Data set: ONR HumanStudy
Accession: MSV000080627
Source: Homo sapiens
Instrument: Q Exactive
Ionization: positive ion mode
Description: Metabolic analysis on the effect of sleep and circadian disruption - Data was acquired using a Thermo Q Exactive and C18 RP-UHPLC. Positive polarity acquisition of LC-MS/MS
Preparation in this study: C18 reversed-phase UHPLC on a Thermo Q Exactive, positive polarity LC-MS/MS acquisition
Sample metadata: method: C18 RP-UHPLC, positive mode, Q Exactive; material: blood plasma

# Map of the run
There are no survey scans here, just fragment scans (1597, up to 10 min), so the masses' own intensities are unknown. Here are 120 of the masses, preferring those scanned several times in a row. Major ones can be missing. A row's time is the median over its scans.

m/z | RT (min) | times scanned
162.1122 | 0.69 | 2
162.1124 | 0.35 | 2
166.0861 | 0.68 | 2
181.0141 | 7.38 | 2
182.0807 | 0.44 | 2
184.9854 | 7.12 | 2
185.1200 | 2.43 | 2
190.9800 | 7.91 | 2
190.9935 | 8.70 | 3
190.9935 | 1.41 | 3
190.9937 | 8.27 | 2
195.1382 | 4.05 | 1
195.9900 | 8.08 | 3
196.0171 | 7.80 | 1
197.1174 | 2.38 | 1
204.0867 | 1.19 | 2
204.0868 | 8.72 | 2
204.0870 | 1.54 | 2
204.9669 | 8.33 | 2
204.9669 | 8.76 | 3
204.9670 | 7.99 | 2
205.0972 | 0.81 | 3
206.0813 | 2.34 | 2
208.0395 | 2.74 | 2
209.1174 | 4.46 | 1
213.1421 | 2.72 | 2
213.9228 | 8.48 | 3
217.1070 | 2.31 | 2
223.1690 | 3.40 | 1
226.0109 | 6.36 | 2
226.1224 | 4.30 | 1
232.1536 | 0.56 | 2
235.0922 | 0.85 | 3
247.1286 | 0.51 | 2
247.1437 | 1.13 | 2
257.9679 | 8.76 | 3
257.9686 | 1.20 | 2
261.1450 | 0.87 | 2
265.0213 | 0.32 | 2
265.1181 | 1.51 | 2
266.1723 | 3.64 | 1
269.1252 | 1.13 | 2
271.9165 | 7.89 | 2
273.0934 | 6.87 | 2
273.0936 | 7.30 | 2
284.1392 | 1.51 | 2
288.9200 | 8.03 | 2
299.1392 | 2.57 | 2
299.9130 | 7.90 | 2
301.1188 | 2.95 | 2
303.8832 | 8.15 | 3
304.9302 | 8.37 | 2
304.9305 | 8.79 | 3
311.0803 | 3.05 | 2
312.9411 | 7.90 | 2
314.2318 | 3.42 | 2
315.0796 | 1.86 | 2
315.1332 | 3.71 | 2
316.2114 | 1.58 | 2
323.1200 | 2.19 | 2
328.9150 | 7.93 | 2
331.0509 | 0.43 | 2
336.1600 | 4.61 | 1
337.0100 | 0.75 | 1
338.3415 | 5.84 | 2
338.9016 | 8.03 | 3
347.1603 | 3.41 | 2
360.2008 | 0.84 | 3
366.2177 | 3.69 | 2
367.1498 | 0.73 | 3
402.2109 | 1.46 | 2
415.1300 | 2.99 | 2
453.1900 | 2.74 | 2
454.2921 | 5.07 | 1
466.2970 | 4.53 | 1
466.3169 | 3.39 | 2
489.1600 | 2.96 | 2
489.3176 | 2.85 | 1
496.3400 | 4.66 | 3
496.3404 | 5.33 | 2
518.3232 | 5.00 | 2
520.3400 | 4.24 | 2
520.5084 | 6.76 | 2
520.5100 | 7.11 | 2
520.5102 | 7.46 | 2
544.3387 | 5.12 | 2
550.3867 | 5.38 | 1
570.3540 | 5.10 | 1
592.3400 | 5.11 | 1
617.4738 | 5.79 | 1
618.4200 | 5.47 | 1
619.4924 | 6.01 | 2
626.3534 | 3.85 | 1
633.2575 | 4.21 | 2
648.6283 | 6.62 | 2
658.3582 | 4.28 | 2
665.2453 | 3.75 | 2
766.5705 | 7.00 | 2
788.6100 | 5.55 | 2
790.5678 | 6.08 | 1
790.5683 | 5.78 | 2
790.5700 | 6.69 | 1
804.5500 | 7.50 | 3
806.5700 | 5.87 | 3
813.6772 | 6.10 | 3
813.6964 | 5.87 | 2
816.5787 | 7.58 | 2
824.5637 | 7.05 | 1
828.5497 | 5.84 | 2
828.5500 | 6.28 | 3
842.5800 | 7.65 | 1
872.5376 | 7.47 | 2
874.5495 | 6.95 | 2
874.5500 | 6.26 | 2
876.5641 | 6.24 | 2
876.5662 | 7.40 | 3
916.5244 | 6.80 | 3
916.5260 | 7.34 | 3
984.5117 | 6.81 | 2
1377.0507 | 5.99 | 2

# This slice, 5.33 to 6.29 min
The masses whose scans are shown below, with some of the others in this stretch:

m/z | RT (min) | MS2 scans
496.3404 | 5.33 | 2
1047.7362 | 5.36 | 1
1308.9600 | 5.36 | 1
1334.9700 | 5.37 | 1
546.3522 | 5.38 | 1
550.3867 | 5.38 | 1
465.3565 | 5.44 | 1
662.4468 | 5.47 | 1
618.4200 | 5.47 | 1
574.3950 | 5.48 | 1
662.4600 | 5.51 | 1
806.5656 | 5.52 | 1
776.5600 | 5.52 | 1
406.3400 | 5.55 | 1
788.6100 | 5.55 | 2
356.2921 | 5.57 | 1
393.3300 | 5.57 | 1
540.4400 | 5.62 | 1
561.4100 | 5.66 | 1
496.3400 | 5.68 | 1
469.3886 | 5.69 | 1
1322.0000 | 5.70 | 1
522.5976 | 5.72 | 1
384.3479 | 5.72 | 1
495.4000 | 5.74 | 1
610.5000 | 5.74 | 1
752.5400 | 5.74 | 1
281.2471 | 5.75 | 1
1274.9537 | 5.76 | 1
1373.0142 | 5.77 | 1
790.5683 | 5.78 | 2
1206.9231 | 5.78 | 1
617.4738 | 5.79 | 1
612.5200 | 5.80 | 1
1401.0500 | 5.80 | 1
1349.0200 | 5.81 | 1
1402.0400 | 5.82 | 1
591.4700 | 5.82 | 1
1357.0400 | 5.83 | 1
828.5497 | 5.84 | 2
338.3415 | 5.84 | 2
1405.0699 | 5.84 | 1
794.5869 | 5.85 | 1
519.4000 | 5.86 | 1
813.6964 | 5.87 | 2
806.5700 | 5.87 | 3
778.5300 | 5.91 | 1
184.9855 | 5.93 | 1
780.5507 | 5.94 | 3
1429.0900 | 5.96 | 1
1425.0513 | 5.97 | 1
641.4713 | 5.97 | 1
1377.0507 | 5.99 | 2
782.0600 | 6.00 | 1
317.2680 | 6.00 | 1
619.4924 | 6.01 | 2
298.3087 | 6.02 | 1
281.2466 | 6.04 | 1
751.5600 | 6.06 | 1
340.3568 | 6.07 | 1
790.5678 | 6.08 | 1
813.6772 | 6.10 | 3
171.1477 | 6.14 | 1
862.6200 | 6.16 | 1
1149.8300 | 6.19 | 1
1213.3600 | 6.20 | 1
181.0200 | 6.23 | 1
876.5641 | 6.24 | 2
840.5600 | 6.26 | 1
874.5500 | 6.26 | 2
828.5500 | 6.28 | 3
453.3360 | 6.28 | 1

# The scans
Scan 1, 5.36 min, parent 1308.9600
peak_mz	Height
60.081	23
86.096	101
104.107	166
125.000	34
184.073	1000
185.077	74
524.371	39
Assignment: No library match. No confident formula. Low-mass fragments fit 104.107 C5H14NO+, 86.096 C5H12N+. Commonly read as 104.107 (choline), though other structures fit.

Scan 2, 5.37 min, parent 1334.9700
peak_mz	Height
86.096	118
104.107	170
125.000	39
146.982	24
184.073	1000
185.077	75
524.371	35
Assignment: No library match. No confident formula. Low-mass fragments fit 104.107 C5H14NO+, 86.096 C5H12N+. Commonly read as 104.107 (choline), though other structures fit.

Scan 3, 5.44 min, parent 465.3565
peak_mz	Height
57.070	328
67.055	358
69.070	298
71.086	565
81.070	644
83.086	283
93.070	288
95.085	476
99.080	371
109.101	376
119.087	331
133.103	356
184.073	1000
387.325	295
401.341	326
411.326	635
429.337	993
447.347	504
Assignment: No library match. No confident formula. Losses from the precursor: H2O to 447.347, 2 H2O to 429.337, 3 H2O to 411.326, CH2O2 + H2O to 401.341. Low-mass fragments fit 109.101 C8H13+, 95.085 C7H11+, 93.070 C7H9+, 83.086 C6H11+, 81.070 C6H9+, 71.086 C5H11+, 69.070 C5H9+, 67.055 C5H7+, 57.070 C4H9+.

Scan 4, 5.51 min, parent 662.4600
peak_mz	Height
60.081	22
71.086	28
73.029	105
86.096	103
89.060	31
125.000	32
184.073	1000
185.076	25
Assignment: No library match. No confident formula. Low-mass fragments fit 86.096 C5H12N+, 73.029 C3H5O2+.

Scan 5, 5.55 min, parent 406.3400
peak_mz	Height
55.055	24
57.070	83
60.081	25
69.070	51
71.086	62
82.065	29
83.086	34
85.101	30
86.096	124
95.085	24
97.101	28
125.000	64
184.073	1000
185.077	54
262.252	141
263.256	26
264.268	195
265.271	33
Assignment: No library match. No confident formula. Low-mass fragments fit 86.096 C5H12N+, 71.086 C5H11+, 69.070 C5H9+, 57.070 C4H9+.

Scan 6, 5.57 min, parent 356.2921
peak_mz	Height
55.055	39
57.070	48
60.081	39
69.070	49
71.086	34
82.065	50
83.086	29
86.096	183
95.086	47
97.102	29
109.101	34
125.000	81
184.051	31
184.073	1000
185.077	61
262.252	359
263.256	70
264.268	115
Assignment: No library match. No confident formula. Low-mass fragments fit 86.096 C5H12N+, 82.065 C5H8N+.

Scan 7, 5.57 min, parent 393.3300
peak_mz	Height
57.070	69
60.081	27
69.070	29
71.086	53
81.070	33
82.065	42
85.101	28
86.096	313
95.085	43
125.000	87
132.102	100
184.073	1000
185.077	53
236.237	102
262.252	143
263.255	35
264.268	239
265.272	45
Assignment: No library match. No confident formula. Low-mass fragments fit 86.096 C5H12N+, 71.086 C5H11+, 57.070 C4H9+.

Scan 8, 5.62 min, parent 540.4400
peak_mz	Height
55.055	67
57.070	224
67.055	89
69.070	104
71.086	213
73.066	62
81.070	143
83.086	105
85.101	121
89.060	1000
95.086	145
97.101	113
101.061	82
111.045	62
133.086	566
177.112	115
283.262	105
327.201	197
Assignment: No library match. No confident formula. Low-mass fragments fit 111.045 C6H7O2+, 101.061 C5H9O2+, 97.101 C7H13+, 95.086 C7H11+, 89.060 C4H9O2+, 85.101 C6H13+, 83.086 C6H11+, 81.070 C6H9+, 73.066 C4H9O+, 71.086 C5H11+, 69.070 C5H9+, 67.055 C5H7+, 57.070 C4H9+, 55.055 C4H7+. Commonly read as 89.060 (polyethylene glycol unit), though other structures fit.

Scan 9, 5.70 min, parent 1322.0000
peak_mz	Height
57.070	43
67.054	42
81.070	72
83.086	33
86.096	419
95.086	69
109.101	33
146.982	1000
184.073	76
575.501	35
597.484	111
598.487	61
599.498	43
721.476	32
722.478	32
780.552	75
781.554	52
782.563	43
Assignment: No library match. No confident formula. Low-mass fragments fit 95.086 C7H11+, 86.096 C5H12N+, 81.070 C6H9+.

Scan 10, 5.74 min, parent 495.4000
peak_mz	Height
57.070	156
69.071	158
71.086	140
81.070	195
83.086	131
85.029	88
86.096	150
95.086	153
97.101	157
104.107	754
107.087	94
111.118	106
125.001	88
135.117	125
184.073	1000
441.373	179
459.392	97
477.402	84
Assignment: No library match. No confident formula. Low-mass fragments fit 135.117 C10H15+, 107.087 C8H11+, 104.107 C5H14NO+, 97.101 C7H13+, 95.086 C7H11+, 86.096 C5H12N+, 85.029 C4H5O2+, 83.086 C6H11+, 81.070 C6H9+, 71.086 C5H11+, 69.071 C5H9+, 57.070 C4H9+. Commonly read as 104.107 (choline), though other structures fit.

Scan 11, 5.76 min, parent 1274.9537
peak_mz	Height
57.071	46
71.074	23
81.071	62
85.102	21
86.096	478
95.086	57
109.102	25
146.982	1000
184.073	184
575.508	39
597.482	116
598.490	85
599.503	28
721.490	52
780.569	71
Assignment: Tentative composition C70H132NO18+. This ion alone may not settle the call. Some main peaks are unassigned, so the spectrum may be mixed.

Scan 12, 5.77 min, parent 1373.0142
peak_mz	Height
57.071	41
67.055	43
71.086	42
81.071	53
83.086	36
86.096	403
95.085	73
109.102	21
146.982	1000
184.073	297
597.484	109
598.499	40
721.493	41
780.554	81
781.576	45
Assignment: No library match. No confident formula. Low-mass fragments fit 95.085 C7H11+, 86.096 C5H12N+, 81.071 C6H9+.

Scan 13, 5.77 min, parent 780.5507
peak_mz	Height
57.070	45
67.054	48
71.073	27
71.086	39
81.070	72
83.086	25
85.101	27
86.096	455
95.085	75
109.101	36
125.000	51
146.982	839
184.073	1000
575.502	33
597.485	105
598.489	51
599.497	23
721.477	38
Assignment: Tentatively the lipid PC 36:5 (C44H78NO8P, [M+H]+). (p = 0.68).
Peak formulas, by exact mass:
  57.070: C4H9+
  67.054: C5H7+
  81.070: C6H9+
  86.096: C5H12N+
  95.085: C7H11+
  125.000: C2H6O4P+
  184.073: C5H15NO4P+

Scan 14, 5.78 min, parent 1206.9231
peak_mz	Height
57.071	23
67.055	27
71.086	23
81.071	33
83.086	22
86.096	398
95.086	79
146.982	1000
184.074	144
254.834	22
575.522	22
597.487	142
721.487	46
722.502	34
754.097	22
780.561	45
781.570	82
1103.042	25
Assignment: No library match. No confident formula. Low-mass fragments fit 95.086 C7H11+, 86.096 C5H12N+.

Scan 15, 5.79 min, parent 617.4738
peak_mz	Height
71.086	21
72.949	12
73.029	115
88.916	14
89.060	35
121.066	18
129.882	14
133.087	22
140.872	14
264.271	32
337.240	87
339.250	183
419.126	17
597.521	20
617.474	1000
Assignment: Tentative composition C36H66NaO6+. A better scan would help confirm this. (p = 0.70).
Peak formulas, by exact mass:
  71.086: C5H11+
  73.029: C3H5O2+
  121.066: C8H9O+
  339.250: C18H36NaO4+
  617.474: C36H66NaO6+ (precursor)

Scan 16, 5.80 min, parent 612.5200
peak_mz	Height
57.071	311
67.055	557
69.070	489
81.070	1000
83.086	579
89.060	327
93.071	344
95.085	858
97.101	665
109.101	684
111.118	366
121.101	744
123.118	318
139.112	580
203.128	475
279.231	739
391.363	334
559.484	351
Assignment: Tentative composition C36H70NO6+. (p = 0.82).
Peak formulas, by exact mass:
  57.071: C4H9+
  67.055: C5H7+
  69.070: C5H9+
  81.070: C6H9+
  83.086: C6H11+
  93.071: C7H9+
  95.085: C7H11+
  97.101: C7H13+
  109.101: C8H13+
  121.101: C9H13+
  139.112: C9H15O+
  203.128: C10H19O4+
  279.231: C18H31O2+

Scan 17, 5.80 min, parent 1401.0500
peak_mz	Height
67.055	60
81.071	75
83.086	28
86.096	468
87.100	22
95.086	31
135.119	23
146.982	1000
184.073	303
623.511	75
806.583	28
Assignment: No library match. No confident formula. Low-mass fragments fit 86.096 C5H12N+, 81.071 C6H9+, 67.055 C5H7+.

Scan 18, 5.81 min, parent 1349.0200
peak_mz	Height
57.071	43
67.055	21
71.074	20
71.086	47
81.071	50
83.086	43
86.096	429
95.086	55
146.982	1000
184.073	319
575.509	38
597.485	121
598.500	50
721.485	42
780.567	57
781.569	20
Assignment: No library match. No confident formula. Low-mass fragments fit 95.086 C7H11+, 86.096 C5H12N+, 81.071 C6H9+.

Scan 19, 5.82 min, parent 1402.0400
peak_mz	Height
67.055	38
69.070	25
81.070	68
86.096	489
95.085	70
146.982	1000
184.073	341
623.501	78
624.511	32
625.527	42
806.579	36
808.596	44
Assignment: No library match. No confident formula. Low-mass fragments fit 95.085 C7H11+, 86.096 C5H12N+, 81.070 C6H9+.

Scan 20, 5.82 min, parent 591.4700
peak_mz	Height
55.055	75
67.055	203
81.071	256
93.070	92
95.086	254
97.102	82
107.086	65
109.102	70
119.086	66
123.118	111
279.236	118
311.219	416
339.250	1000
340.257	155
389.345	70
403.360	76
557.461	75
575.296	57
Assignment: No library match. No confident formula. Low-mass fragments fit 119.086 C9H11+, 109.102 C8H13+, 107.086 C8H11+, 97.102 C7H13+, 95.086 C7H11+, 93.070 C7H9+, 81.071 C6H9+, 67.055 C5H7+, 55.055 C4H7+.

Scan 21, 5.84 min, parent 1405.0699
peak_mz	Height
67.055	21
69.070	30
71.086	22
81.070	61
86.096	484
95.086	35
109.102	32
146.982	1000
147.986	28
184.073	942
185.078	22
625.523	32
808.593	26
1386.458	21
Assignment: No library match. No confident formula. Low-mass fragments fit 86.096 C5H12N+, 81.070 C6H9+.

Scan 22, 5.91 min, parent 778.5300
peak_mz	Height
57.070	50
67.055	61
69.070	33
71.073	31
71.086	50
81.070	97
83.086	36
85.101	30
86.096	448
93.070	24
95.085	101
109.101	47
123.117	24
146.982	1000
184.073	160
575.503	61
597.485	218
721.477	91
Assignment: Tentatively the lipid PC 34:3 (C42H78NO8P, [M+Na]+). A better scan would help confirm this. (p = 0.52).
Peak formulas, by exact mass:
  57.070: C4H9+
  67.055: C5H7+
  71.086: C5H11+
  81.070: C6H9+
  86.096: C5H12N+
  95.085: C7H11+
  109.101: C8H13+
  146.982: C2H5NaO4P+
  721.477: C39H71NaO8P+ (loss of C3H7N)

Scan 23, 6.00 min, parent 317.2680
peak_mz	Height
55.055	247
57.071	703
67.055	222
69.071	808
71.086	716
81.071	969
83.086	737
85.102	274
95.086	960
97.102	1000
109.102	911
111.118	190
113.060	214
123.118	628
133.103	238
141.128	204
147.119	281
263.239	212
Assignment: C18H37O4+; most likely C18H36O4 as [M+H]+. No structure assigned. (p = 1.00). Class: Fatty Acyls.
Structure candidates for C18H36O4 [M+H]+, most likely first:
  9,10-Dihydroxystearic acid, CCCCCCCCC(O)C(O)CCCCCCCC(=O)O 20%
  7,8-dihydroxy stearic acid, CCCCCCCCCCC(O)C(O)CCCCCC(=O)O 3%
  2,9-dihydroxyoctadecanoic acid, CCCCCCCCCC(O)CCCCCCC(O)C(=O)O 3%
  none of these 74%
Peak formulas, by exact mass:
  55.055: C4H7+
  57.071: C4H9+
  67.055: C5H7+
  69.071: C5H9+
  71.086: C5H11+
  81.071: C6H9+
  83.086: C6H11+
  85.102: C6H13+
  95.086: C7H11+
  97.102: C7H13+
  111.118: C8H15+
  113.060: C6H9O2+
  123.118: C9H15+
  141.128: C9H17O+

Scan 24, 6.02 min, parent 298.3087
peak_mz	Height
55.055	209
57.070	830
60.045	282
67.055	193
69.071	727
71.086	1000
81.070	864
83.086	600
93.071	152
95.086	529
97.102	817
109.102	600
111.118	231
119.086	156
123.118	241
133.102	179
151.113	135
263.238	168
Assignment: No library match. Candidate ion formulas, none certain: C19H40NO+ 0.49. Low-mass fragments fit 97.102 C7H13+, 95.086 C7H11+, 93.071 C7H9+, 83.086 C6H11+, 81.070 C6H9+, 71.086 C5H11+, 69.071 C5H9+, 67.055 C5H7+, 60.045 C2H6NO+, 57.070 C4H9+, 55.055 C4H7+.

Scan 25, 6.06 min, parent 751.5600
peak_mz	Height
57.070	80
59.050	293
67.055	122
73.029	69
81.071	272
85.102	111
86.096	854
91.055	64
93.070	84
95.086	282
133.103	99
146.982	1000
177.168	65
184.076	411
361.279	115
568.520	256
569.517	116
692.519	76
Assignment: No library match. No confident formula. Low-mass fragments fit 95.086 C7H11+, 93.070 C7H9+, 91.055 C7H7+, 86.096 C5H12N+, 85.102 C6H13+, 81.071 C6H9+, 73.029 C3H5O2+, 67.055 C5H7+, 59.050 C3H7O+, 57.070 C4H9+.

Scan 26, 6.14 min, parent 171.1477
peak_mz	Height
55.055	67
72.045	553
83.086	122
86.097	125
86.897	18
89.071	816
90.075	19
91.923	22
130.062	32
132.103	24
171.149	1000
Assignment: C9H19N2O+; most likely C9H18N2O as [M+H]+. No structure assigned. (p = 0.89).
Structure candidates for C9H18N2O [M+H]+, most likely first:
  3-Cyclohexyl-1,1-dimethylurea, CN(C)C(=O)NC1CCCCC1 28%
  none of these 72%
Peak formulas, by exact mass:
  55.055: C4H7+
  72.045: C3H6NO+ (loss of C6H13N)
  83.086: C6H11+ (loss of C3H8N2O)
  86.097: C5H12N+ (loss of C4H7NO)
  89.071: C3H9N2O+ (loss of C6H10)
  171.149: C9H19N2O+ (precursor)

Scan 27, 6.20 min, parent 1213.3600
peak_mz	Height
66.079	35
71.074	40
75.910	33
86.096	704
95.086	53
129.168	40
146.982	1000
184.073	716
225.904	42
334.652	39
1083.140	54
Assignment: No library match. No confident formula. Low-mass fragments fit 95.086 C7H11+, 86.096 C5H12N+.

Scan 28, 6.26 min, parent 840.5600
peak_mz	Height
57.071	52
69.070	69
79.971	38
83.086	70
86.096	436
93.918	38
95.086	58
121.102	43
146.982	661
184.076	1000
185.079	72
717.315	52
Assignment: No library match. No confident formula. Low-mass fragments fit 95.086 C7H11+, 86.096 C5H12N+, 83.086 C6H11+, 69.070 C5H9+, 57.071 C4H9+.

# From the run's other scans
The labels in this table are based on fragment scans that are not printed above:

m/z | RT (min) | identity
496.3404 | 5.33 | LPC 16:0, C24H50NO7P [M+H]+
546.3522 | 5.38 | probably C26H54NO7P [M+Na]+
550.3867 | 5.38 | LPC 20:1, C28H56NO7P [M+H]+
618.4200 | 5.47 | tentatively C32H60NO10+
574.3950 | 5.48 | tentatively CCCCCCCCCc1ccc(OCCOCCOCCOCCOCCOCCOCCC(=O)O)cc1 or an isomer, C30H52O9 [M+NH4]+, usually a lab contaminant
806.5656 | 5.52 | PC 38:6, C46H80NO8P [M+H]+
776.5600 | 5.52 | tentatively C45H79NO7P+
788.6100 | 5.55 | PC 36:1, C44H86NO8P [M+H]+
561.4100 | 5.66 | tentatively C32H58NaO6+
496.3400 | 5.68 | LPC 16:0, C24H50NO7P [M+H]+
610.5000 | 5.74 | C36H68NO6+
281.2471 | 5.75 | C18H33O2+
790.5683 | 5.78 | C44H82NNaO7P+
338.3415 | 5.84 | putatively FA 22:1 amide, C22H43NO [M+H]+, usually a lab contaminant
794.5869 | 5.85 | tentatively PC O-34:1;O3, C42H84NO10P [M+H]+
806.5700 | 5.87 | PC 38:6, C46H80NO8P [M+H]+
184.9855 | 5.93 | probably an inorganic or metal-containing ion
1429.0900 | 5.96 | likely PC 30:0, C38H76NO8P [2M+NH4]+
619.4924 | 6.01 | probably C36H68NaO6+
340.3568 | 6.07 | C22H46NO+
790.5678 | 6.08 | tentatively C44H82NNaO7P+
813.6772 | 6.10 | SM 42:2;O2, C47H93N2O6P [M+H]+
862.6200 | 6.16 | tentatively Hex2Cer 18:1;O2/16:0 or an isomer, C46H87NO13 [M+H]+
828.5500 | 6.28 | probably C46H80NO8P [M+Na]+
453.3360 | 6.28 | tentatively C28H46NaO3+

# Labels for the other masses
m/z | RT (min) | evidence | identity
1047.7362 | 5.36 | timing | probably [2M+H]+ of the molecule that gives 546.3522 (C26H54NO7P)
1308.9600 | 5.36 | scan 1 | unassigned
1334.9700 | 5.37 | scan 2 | unassigned
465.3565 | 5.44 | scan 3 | unassigned
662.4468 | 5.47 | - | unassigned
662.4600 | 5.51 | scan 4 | unassigned
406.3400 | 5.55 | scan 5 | unassigned
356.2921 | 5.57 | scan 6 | unassigned
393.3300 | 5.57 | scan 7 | unassigned
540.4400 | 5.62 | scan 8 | unassigned
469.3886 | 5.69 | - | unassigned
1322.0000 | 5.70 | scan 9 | unassigned
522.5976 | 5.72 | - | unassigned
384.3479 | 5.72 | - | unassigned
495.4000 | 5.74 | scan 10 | unassigned
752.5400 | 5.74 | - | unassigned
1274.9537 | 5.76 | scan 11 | tentatively C70H132NO18+ (the spectrum may be mixed)
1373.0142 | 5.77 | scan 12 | unassigned
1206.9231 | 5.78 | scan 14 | unassigned
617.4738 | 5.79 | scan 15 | tentatively C36H66NaO6+
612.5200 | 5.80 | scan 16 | tentatively C36H70NO6+
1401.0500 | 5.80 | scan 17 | unassigned
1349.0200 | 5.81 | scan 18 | unassigned
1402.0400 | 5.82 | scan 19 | unassigned
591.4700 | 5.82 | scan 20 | unassigned
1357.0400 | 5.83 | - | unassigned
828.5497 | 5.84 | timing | probably [M+Na]+ of the molecule that gives 806.5700 (PC 38:6)
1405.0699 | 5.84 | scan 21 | unassigned
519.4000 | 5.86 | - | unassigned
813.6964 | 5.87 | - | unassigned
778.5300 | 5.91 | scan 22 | tentatively PC 34:3, C42H78NO8P [M+Na]+
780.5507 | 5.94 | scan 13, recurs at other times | tentatively PC 36:5, C44H78NO8P [M+H]+ (perhaps background, or a peak's tail)
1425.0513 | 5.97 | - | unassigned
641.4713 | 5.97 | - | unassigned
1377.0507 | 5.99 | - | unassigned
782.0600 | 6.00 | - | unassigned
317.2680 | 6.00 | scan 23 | probably C18H36O4 [M+H]+
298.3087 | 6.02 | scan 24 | unassigned
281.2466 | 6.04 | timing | probably [M+H-2H2O]+ of the molecule that gives 317.2680 (C18H36O4)
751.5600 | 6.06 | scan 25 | unassigned
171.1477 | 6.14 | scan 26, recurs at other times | probably C9H18N2O [M+H]+ (perhaps background, or a peak's tail)
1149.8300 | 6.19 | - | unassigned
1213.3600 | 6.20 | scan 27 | unassigned
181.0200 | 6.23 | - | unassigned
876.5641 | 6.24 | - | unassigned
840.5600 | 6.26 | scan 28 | unassigned
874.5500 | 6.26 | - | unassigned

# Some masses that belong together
- At 5.38 min, 2 masses probably come from one molecule, C26H54NO7P: 546.3522 [M+Na]+ and 1047.7362 [2M+H]+.
- At 5.87 min, 2 masses probably come from one molecule, PC 38:6 (C46H80NO8P): 806.5700 [M+H]+ and 828.5497 [M+Na]+.
- At 6.00 min, 2 masses probably come from one molecule, C18H36O4: 317.2680 [M+H]+ and 281.2466 [M+H-2H2O]+.